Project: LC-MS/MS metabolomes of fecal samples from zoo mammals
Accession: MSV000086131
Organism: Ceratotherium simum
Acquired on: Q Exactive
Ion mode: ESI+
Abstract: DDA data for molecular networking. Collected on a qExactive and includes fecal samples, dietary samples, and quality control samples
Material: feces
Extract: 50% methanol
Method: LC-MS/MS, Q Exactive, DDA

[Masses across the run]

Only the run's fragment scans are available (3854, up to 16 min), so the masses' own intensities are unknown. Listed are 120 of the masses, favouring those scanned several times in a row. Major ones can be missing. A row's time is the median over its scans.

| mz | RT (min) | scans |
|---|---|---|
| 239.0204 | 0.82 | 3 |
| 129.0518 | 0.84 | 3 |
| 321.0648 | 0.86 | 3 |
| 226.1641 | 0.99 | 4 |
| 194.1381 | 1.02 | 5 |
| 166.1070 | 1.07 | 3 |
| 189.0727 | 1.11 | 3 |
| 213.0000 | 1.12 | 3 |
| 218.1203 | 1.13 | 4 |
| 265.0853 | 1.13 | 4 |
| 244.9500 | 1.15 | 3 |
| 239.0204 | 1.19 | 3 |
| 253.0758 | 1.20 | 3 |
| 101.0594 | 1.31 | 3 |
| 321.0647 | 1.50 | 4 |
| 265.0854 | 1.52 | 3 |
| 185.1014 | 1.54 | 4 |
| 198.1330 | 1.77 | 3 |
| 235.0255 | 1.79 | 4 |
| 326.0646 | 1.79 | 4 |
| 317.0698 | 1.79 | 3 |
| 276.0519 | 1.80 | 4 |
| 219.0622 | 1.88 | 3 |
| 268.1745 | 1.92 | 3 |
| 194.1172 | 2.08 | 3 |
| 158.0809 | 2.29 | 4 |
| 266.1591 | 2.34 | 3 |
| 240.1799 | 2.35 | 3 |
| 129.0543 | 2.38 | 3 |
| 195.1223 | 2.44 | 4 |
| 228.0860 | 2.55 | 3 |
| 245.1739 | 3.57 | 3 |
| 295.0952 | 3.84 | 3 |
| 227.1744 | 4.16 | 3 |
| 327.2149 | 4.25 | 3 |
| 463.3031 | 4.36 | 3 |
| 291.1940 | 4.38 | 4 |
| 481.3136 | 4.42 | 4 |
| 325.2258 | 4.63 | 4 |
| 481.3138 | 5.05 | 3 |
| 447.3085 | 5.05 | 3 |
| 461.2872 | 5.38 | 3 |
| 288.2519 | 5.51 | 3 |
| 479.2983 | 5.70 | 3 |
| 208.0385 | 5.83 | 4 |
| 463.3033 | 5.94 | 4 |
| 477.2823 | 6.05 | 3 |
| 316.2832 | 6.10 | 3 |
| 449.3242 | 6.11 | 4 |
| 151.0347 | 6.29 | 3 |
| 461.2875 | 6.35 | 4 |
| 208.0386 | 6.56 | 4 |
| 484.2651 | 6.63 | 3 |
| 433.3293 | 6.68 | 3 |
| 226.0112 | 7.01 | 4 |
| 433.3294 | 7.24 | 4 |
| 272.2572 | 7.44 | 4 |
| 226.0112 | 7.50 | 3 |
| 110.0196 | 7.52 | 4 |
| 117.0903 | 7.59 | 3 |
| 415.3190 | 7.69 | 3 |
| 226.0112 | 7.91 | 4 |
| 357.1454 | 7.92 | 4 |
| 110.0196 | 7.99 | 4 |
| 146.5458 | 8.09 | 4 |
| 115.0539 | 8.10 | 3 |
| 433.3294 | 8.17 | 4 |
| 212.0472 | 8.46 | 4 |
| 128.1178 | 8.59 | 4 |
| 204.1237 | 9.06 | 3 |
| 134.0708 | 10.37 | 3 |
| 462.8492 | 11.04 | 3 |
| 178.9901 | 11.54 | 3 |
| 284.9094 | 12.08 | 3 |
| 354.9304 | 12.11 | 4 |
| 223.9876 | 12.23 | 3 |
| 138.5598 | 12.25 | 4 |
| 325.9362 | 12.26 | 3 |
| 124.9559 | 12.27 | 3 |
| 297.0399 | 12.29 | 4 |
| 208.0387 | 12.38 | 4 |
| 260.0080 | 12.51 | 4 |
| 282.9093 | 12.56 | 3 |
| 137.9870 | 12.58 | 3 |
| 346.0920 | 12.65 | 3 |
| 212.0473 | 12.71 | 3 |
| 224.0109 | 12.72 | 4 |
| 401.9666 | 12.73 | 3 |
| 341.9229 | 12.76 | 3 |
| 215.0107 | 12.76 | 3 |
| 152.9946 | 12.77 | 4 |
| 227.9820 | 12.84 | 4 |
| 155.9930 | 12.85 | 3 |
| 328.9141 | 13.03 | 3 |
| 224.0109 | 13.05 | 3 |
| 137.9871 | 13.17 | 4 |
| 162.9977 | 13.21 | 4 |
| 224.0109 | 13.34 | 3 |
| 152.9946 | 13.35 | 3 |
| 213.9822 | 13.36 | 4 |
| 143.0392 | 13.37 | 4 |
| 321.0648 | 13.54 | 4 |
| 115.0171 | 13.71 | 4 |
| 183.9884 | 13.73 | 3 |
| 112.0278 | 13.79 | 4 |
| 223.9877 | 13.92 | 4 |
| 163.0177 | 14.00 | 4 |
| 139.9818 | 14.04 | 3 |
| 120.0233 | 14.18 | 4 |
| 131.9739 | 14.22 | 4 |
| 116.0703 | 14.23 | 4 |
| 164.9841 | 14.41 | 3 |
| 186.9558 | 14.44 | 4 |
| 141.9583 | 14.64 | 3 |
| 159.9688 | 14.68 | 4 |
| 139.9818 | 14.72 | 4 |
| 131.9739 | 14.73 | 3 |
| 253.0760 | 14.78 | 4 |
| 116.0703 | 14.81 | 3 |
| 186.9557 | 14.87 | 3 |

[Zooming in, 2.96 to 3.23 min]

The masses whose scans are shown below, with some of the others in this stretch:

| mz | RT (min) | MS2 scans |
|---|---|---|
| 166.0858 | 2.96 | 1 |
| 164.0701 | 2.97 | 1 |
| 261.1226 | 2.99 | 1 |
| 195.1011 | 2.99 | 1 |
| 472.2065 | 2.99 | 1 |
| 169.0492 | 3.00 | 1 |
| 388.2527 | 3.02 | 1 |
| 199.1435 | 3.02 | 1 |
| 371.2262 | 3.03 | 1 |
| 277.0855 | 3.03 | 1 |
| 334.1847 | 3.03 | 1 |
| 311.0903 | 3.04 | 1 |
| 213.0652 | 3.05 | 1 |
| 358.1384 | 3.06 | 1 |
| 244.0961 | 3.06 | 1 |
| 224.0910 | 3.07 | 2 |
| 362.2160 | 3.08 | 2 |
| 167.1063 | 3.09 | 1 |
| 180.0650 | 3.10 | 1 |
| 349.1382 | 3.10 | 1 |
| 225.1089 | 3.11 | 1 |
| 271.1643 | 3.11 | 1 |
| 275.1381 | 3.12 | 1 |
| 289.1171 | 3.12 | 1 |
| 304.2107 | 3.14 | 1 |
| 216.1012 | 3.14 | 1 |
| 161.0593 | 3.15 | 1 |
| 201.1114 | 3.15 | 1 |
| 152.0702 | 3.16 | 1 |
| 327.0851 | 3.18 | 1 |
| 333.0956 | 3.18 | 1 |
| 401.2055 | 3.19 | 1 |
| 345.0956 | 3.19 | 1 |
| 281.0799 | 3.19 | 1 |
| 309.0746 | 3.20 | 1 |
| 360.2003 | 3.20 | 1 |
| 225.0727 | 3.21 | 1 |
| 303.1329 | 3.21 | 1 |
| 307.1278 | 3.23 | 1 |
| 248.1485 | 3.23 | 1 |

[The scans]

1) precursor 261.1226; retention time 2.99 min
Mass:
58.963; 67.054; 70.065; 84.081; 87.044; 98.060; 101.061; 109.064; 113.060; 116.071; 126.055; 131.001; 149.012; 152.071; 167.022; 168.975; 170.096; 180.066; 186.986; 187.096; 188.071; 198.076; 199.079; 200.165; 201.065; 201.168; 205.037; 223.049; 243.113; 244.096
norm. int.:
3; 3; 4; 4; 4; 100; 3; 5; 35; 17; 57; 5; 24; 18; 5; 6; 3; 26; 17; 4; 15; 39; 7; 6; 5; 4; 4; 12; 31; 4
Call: Ion formula C14H17N2O3+; adduct and structure open.
Fragment ions: 243.113 C14H15N2O2+ | 201.065 C11H9N2O2+ | 188.071 C11H10NO2+ | 180.066 C9H10NO3+ | 152.071 C8H10NO2+ | 126.055 C6H8NO2+ | 116.071 C5H10NO2+ | 113.060 C6H9O2+ | 109.064 C7H9O+ | 98.060 C5H8NO+ | 84.081 C5H10N+

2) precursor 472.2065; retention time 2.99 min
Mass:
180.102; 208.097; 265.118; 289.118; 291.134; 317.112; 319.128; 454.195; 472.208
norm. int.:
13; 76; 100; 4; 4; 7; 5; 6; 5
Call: Ion formula C24H30N3O7+; adduct and structure open.
Fragment ions: 472.208 C24H30N3O7+ (precursor) | 319.128 C16H19N2O5+ | 317.112 C16H17N2O5+ | 289.118 C15H17N2O4+ | 265.118 C13H17N2O4+ | 208.097 C11H14NO3+ | 180.102 C10H14NO2+

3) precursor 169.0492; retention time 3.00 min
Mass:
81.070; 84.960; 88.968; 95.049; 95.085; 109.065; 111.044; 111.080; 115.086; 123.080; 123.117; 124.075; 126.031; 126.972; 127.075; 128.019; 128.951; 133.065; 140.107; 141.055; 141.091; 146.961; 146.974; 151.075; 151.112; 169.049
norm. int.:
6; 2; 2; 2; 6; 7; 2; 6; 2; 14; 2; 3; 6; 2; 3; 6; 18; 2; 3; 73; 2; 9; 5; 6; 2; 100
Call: Likely formula C8H8O4 ([M+H]+, ion C8H9O4+).
Ranked candidates for C8H8O4 [M+H]+: 2,6-Dimethoxyquinone, COC1=CC(=O)C=C(OC)C1=O: 7% | Citreopyrone C, COc1cc(=O)oc(C=O)c1C: 6% | 3-methoxy-6-methylcyclohex-5-ene-1,2,4-trione, COC1C(=O)C=C(C)C(=O)C1=O: 5% | something else: 82%
Fragment ions: 169.049 C8H9O4+ (precursor) | 141.055 C7H9O3+ | 81.070 C6H9+

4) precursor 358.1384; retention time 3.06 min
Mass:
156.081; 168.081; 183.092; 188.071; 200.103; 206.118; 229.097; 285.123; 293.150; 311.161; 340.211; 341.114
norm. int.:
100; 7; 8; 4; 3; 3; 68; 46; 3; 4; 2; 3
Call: Tentative composition C18H20N3O5+.
Fragment ions: 285.123 C16H17N2O3+ | 229.097 C13H13N2O2+ | 183.092 C12H11N2+ | 168.081 C12H10N+ | 156.081 C11H10N+

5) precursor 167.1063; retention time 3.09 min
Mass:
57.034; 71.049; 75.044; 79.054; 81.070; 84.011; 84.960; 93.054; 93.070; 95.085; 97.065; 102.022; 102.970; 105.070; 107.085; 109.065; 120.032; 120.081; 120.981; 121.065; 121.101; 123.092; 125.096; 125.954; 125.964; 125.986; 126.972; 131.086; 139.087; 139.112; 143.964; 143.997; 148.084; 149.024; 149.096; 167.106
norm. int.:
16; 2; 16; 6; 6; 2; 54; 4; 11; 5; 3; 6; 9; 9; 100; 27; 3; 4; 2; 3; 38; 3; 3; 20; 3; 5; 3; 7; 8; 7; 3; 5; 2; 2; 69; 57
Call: Ion formula C10H15O2+; adduct and structure open.
Fragment ions: 167.106 C10H15O2+ (precursor) | 149.096 C10H13O+ | 139.112 C9H15O+ | 131.086 C10H11+ | 121.101 C9H13+ | 109.065 C7H9O+ | 107.085 C8H11+ | 105.070 C8H9+ | 95.085 C7H11+ | 93.070 C7H9+ | 81.070 C6H9+ | 79.054 C6H7+ | 75.044 C3H7O2+ | 57.034 C3H5O+

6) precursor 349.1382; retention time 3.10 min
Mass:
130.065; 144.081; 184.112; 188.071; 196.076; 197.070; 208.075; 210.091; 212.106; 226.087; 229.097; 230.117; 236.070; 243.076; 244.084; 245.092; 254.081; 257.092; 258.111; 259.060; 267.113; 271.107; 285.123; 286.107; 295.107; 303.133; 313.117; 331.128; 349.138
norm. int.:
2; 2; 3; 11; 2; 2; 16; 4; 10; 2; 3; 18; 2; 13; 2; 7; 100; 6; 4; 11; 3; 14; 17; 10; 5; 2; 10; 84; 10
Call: Likely formula C17H20N2O6 ([M+H]+, ion C17H21N2O6+).
Fragment ions: 349.138 C17H21N2O6+ (precursor) | 331.128 C17H19N2O5+ | 313.117 C17H17N2O4+ | 295.107 C17H15N2O3+ | 286.107 C16H16NO4+ | 285.123 C16H17N2O3+ | 271.107 C15H15N2O3+ | 259.060 C14H11O5+ | 257.092 C14H13N2O3+ | 254.081 C15H12NO3+ | 245.092 C13H13N2O3+ | 243.076 C13H11N2O3+ | 230.117 C14H16NO2+ | 212.106 C14H14NO+ | 208.075 C14H10NO+ | 188.071 C11H10NO2+

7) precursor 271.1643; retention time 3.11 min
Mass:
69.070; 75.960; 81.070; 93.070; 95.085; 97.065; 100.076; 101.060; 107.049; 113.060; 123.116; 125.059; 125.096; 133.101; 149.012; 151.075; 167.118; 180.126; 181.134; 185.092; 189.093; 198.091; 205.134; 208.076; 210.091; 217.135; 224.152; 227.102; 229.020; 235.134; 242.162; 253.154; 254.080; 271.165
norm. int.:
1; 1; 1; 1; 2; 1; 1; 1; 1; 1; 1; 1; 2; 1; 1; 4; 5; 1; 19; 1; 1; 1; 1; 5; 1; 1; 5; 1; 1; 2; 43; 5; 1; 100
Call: Tentative composition C13H23N2O4+.
Ranked candidates for C13H22N2O4 [M+H]+: CC12CN3CC(C)(CN(C1)C3C(O)C(O)CO)C2=O (in silico): 15% | something else: 85%
Fragment ions: 271.165 C13H23N2O4+ (precursor) | 253.154 C13H21N2O3+ | 224.152 C12H20N2O2+• | 181.134 C10H17N2O+ | 167.118 C9H15N2O+ | 151.075 C9H11O2+ | 125.096 C8H13O+

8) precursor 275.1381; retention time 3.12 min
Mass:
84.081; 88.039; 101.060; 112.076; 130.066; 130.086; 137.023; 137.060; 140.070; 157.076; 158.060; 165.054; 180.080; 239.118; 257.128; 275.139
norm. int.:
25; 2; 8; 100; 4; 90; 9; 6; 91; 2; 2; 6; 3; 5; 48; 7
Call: Likely formula C15H18N2O3 ([M+H]+, ion C15H19N2O3+).
Ranked candidates for C15H18N2O3 [M+H]+: O=C(O)CCCCNCC(=O)c1c[nH]c2ccccc12 (in silico): 10% | something else: 90%
Fragment ions: 275.139 C15H19N2O3+ (precursor) | 257.128 C15H17N2O2+ | 239.118 C15H15N2O+ | 165.054 C9H9O3+ | 140.070 C7H10NO2+ | 137.060 C8H9O2+ | 137.023 C7H5O3+ | 130.086 C6H12NO2+ | 112.076 C6H10NO+ | 101.060 C5H9O2+ | 84.081 C5H10N+

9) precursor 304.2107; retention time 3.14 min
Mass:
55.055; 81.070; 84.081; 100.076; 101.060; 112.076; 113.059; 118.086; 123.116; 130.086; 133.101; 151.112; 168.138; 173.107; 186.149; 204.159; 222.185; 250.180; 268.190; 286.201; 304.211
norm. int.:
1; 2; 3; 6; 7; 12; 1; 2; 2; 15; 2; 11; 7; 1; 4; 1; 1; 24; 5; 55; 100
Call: Likely formula C15H29NO5 ([M+H]+, ion C15H30NO5+).
Fragment ions: 304.211 C15H30NO5+ (precursor) | 286.201 C15H28NO4+ | 268.190 C15H26NO3+ | 250.180 C15H24NO2+ | 186.149 C10H20NO2+ | 168.138 C10H18NO+ | 151.112 C10H15O+ | 133.101 C10H13+ | 130.086 C6H12NO2+ | 112.076 C6H10NO+ | 101.060 C5H9O2+ | 100.076 C5H10NO+ | 84.081 C5H10N+

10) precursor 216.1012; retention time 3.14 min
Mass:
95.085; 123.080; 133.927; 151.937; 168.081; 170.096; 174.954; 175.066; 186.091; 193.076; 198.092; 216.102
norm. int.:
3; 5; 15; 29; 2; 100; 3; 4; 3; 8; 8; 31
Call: Likely formula C13H13NO2 ([M+H]+, ion C13H14NO2+). Class: Indoles and derivatives.
Fragment ions: 216.102 C13H14NO2+ (precursor) | 198.092 C13H12NO+ | 170.096 C12H12N+ | 123.080 C8H11O+

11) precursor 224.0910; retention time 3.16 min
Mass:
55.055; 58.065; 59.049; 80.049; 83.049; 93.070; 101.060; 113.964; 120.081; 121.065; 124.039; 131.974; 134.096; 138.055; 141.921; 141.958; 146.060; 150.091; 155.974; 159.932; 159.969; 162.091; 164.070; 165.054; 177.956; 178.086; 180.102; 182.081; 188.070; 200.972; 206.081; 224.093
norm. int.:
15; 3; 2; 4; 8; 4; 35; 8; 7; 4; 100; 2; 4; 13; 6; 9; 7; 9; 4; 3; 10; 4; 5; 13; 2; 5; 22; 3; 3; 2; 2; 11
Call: Likely formula C11H14NO4 ([M]+, ion C11H14NO4+).
Ranked candidates for C11H14NO4 [M]+: O=C(O)CCCC[n+]1cccc(C(=O)O)c1 (in silico): 15% | something else: 85%
Fragment ions: 224.093 C11H14NO4+ (precursor) | 180.102 C10H14NO2+ | 178.086 C10H12NO2+ | 165.054 C9H9O3+ | 164.070 C9H10NO2+ | 150.091 C9H12NO+ | 146.060 C9H8NO+ | 138.055 C7H8NO2+ | 124.039 C6H6NO2+ | 121.065 C8H9O+ | 120.081 C8H10N+ | 101.060 C5H9O2+ | 93.070 C7H9+ | 83.049 C5H7O+ | 80.049 C5H6N+ | 55.055 C4H7+

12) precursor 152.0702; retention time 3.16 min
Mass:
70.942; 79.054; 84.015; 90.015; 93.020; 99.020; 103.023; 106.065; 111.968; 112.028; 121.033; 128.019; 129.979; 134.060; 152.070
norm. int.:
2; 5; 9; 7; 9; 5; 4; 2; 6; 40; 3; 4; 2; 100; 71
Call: Ion formula C8H10NO2+; adduct and structure open. May be an in-source fragment.
Fragment ions: 152.070 C8H10NO2+ (precursor) | 134.060 C8H8NO+ | 79.054 C6H7+

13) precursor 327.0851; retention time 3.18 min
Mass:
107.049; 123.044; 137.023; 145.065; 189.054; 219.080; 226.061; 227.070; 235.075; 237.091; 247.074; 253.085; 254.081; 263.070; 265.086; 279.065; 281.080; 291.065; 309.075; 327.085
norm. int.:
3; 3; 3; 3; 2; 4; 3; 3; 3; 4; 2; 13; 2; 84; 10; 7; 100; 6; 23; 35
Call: Likely formula C18H14O6 ([M+H]+, ion C18H15O6+).
Fragment ions: 327.085 C18H15O6+ (precursor) | 309.075 C18H13O5+ | 291.065 C18H11O4+ | 281.080 C17H13O4+ | 279.065 C17H11O4+ | 265.086 C17H13O3+ | 263.070 C17H11O3+ | 253.085 C16H13O3+

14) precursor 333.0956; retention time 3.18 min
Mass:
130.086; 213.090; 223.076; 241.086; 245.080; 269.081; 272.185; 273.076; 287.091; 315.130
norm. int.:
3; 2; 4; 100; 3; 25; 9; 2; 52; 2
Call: Likely formula C17H16O7 ([M+H]+, ion C17H17O7+).
Fragment ions: 287.091 C16H15O5+ | 269.081 C16H13O4+ | 241.086 C15H13O3+ | 223.076 C15H11O2+

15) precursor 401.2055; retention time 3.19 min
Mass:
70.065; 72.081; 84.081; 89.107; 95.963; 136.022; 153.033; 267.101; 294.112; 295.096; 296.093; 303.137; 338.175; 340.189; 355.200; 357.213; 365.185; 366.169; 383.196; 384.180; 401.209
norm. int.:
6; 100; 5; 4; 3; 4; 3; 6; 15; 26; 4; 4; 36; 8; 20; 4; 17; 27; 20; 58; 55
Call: Likely formula C22H28N2O5 ([M+H]+, ion C22H29N2O5+).
Fragment ions: 401.209 C22H29N2O5+ (precursor) | 384.180 C22H26NO5+ | 383.196 C22H27N2O4+ | 366.169 C22H24NO4+ | 365.185 C22H25N2O3+ | 338.175 C21H24NO3+ | 303.137 C21H19O2+ | 267.101 C17H15O3+ | 84.081 C5H10N+ | 72.081 C4H10N+ | 70.065 C4H8N+

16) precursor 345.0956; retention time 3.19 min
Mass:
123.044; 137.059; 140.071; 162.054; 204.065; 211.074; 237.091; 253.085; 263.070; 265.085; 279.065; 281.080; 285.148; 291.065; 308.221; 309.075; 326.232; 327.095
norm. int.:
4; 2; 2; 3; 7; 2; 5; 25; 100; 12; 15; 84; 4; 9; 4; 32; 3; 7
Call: Likely formula C18H16O7 ([M+H]+, ion C18H17O7+).
Fragment ions: 309.075 C18H13O5+ | 291.065 C18H11O4+ | 281.080 C17H13O4+ | 279.065 C17H11O4+ | 265.085 C17H13O3+ | 263.070 C17H11O3+ | 253.085 C16H13O3+ | 237.091 C16H13O2+ | 123.044 C7H7O2+

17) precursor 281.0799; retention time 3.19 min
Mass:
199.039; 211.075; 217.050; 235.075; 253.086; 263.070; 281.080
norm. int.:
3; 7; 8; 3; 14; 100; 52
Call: Ion formula C17H13O4+; adduct and structure open.
Fragment ions: 281.080 C17H13O4+ (precursor) | 263.070 C17H11O3+ | 253.086 C16H13O3+ | 217.050 C12H9O4+ | 211.075 C14H11O2+

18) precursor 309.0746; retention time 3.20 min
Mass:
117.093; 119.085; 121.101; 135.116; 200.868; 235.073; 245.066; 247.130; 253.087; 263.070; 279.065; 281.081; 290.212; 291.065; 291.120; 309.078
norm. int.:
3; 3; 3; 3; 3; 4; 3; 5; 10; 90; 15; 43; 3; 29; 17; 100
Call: Elutes with scan 13, and together they fit one molecule, C18H14O6, as [M+H]+ there and [M+H-H2O]+ here. That would make the ion C18H13O5+.
Fragment ions: 309.078 C18H13O5+ (precursor) | 291.065 C18H11O4+ | 281.081 C17H13O4+ | 279.065 C17H11O4+ | 263.070 C17H11O3+

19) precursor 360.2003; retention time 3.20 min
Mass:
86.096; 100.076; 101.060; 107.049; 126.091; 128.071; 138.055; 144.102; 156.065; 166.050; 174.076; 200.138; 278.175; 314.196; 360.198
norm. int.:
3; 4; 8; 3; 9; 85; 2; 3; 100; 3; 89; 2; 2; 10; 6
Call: Ion formula C17H30NO7+; adduct and structure open.
Fragment ions: 360.198 C17H30NO7+ (precursor) | 314.196 C16H28NO5+ | 174.076 C7H12NO4+ | 156.065 C7H10NO3+ | 128.071 C6H10NO2+ | 126.091 C7H12NO+ | 101.060 C5H9O2+

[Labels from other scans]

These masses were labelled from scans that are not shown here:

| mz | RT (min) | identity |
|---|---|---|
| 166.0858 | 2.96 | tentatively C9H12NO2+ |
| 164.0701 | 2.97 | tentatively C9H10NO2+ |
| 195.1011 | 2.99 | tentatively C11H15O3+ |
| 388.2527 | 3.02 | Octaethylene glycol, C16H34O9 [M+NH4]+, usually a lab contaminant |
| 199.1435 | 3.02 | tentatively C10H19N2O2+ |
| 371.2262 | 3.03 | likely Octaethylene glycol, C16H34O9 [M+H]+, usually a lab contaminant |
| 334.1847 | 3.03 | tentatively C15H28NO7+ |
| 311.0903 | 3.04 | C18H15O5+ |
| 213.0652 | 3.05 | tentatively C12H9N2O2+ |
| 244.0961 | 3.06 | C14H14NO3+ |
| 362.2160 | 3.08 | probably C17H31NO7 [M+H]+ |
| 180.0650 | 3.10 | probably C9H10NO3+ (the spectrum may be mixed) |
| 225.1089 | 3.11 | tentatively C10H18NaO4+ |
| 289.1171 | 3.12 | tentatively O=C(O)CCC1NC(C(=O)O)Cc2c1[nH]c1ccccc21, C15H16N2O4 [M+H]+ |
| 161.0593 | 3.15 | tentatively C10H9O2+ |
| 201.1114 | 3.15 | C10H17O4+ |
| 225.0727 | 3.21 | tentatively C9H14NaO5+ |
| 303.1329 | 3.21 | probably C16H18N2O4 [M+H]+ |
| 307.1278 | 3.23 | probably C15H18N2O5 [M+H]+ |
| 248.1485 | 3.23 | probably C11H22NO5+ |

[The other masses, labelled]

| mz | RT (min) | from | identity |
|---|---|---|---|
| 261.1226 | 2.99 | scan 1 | C14H17N2O3+ |
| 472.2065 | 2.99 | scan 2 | C24H30N3O7+ |
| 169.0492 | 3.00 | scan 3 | probably C8H8O4 [M+H]+ |
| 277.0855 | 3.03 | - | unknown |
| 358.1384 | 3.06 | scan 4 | tentatively C18H20N3O5+ |
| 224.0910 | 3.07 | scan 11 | probably C11H14NO4 [M]+ |
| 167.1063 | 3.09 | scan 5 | C10H15O2+ |
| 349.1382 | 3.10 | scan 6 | probably C17H20N2O6 [M+H]+ |
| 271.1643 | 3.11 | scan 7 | tentatively C13H23N2O4+ |
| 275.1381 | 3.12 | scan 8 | probably C15H18N2O3 [M+H]+ |
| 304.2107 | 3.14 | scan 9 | probably C15H29NO5 [M+H]+ |
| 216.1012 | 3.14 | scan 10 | probably C13H13NO2 [M+H]+ |
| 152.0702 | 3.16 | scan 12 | C8H10NO2+ |
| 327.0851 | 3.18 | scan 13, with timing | probably [M+H-H2O]+ of the molecule that gives 345.0956 (C18H16O7) |
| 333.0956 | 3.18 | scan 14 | probably C17H16O7 [M+H]+ |
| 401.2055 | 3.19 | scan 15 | probably C22H28N2O5 [M+H]+ |
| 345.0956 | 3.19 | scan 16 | probably C18H16O7 [M+H]+ |
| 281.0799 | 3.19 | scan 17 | C17H13O4+ |
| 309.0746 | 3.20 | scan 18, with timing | probably [M+H-2H2O]+ of the molecule that gives 345.0956 (C18H16O7) |
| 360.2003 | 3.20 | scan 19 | C17H30NO7+ |

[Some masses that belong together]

- At 3.19 min, 3 masses probably come from one molecule, C18H16O7: 345.0956 [M+H]+, 327.0851 [M+H-H2O]+ and 309.0746 [M+H-2H2O]+.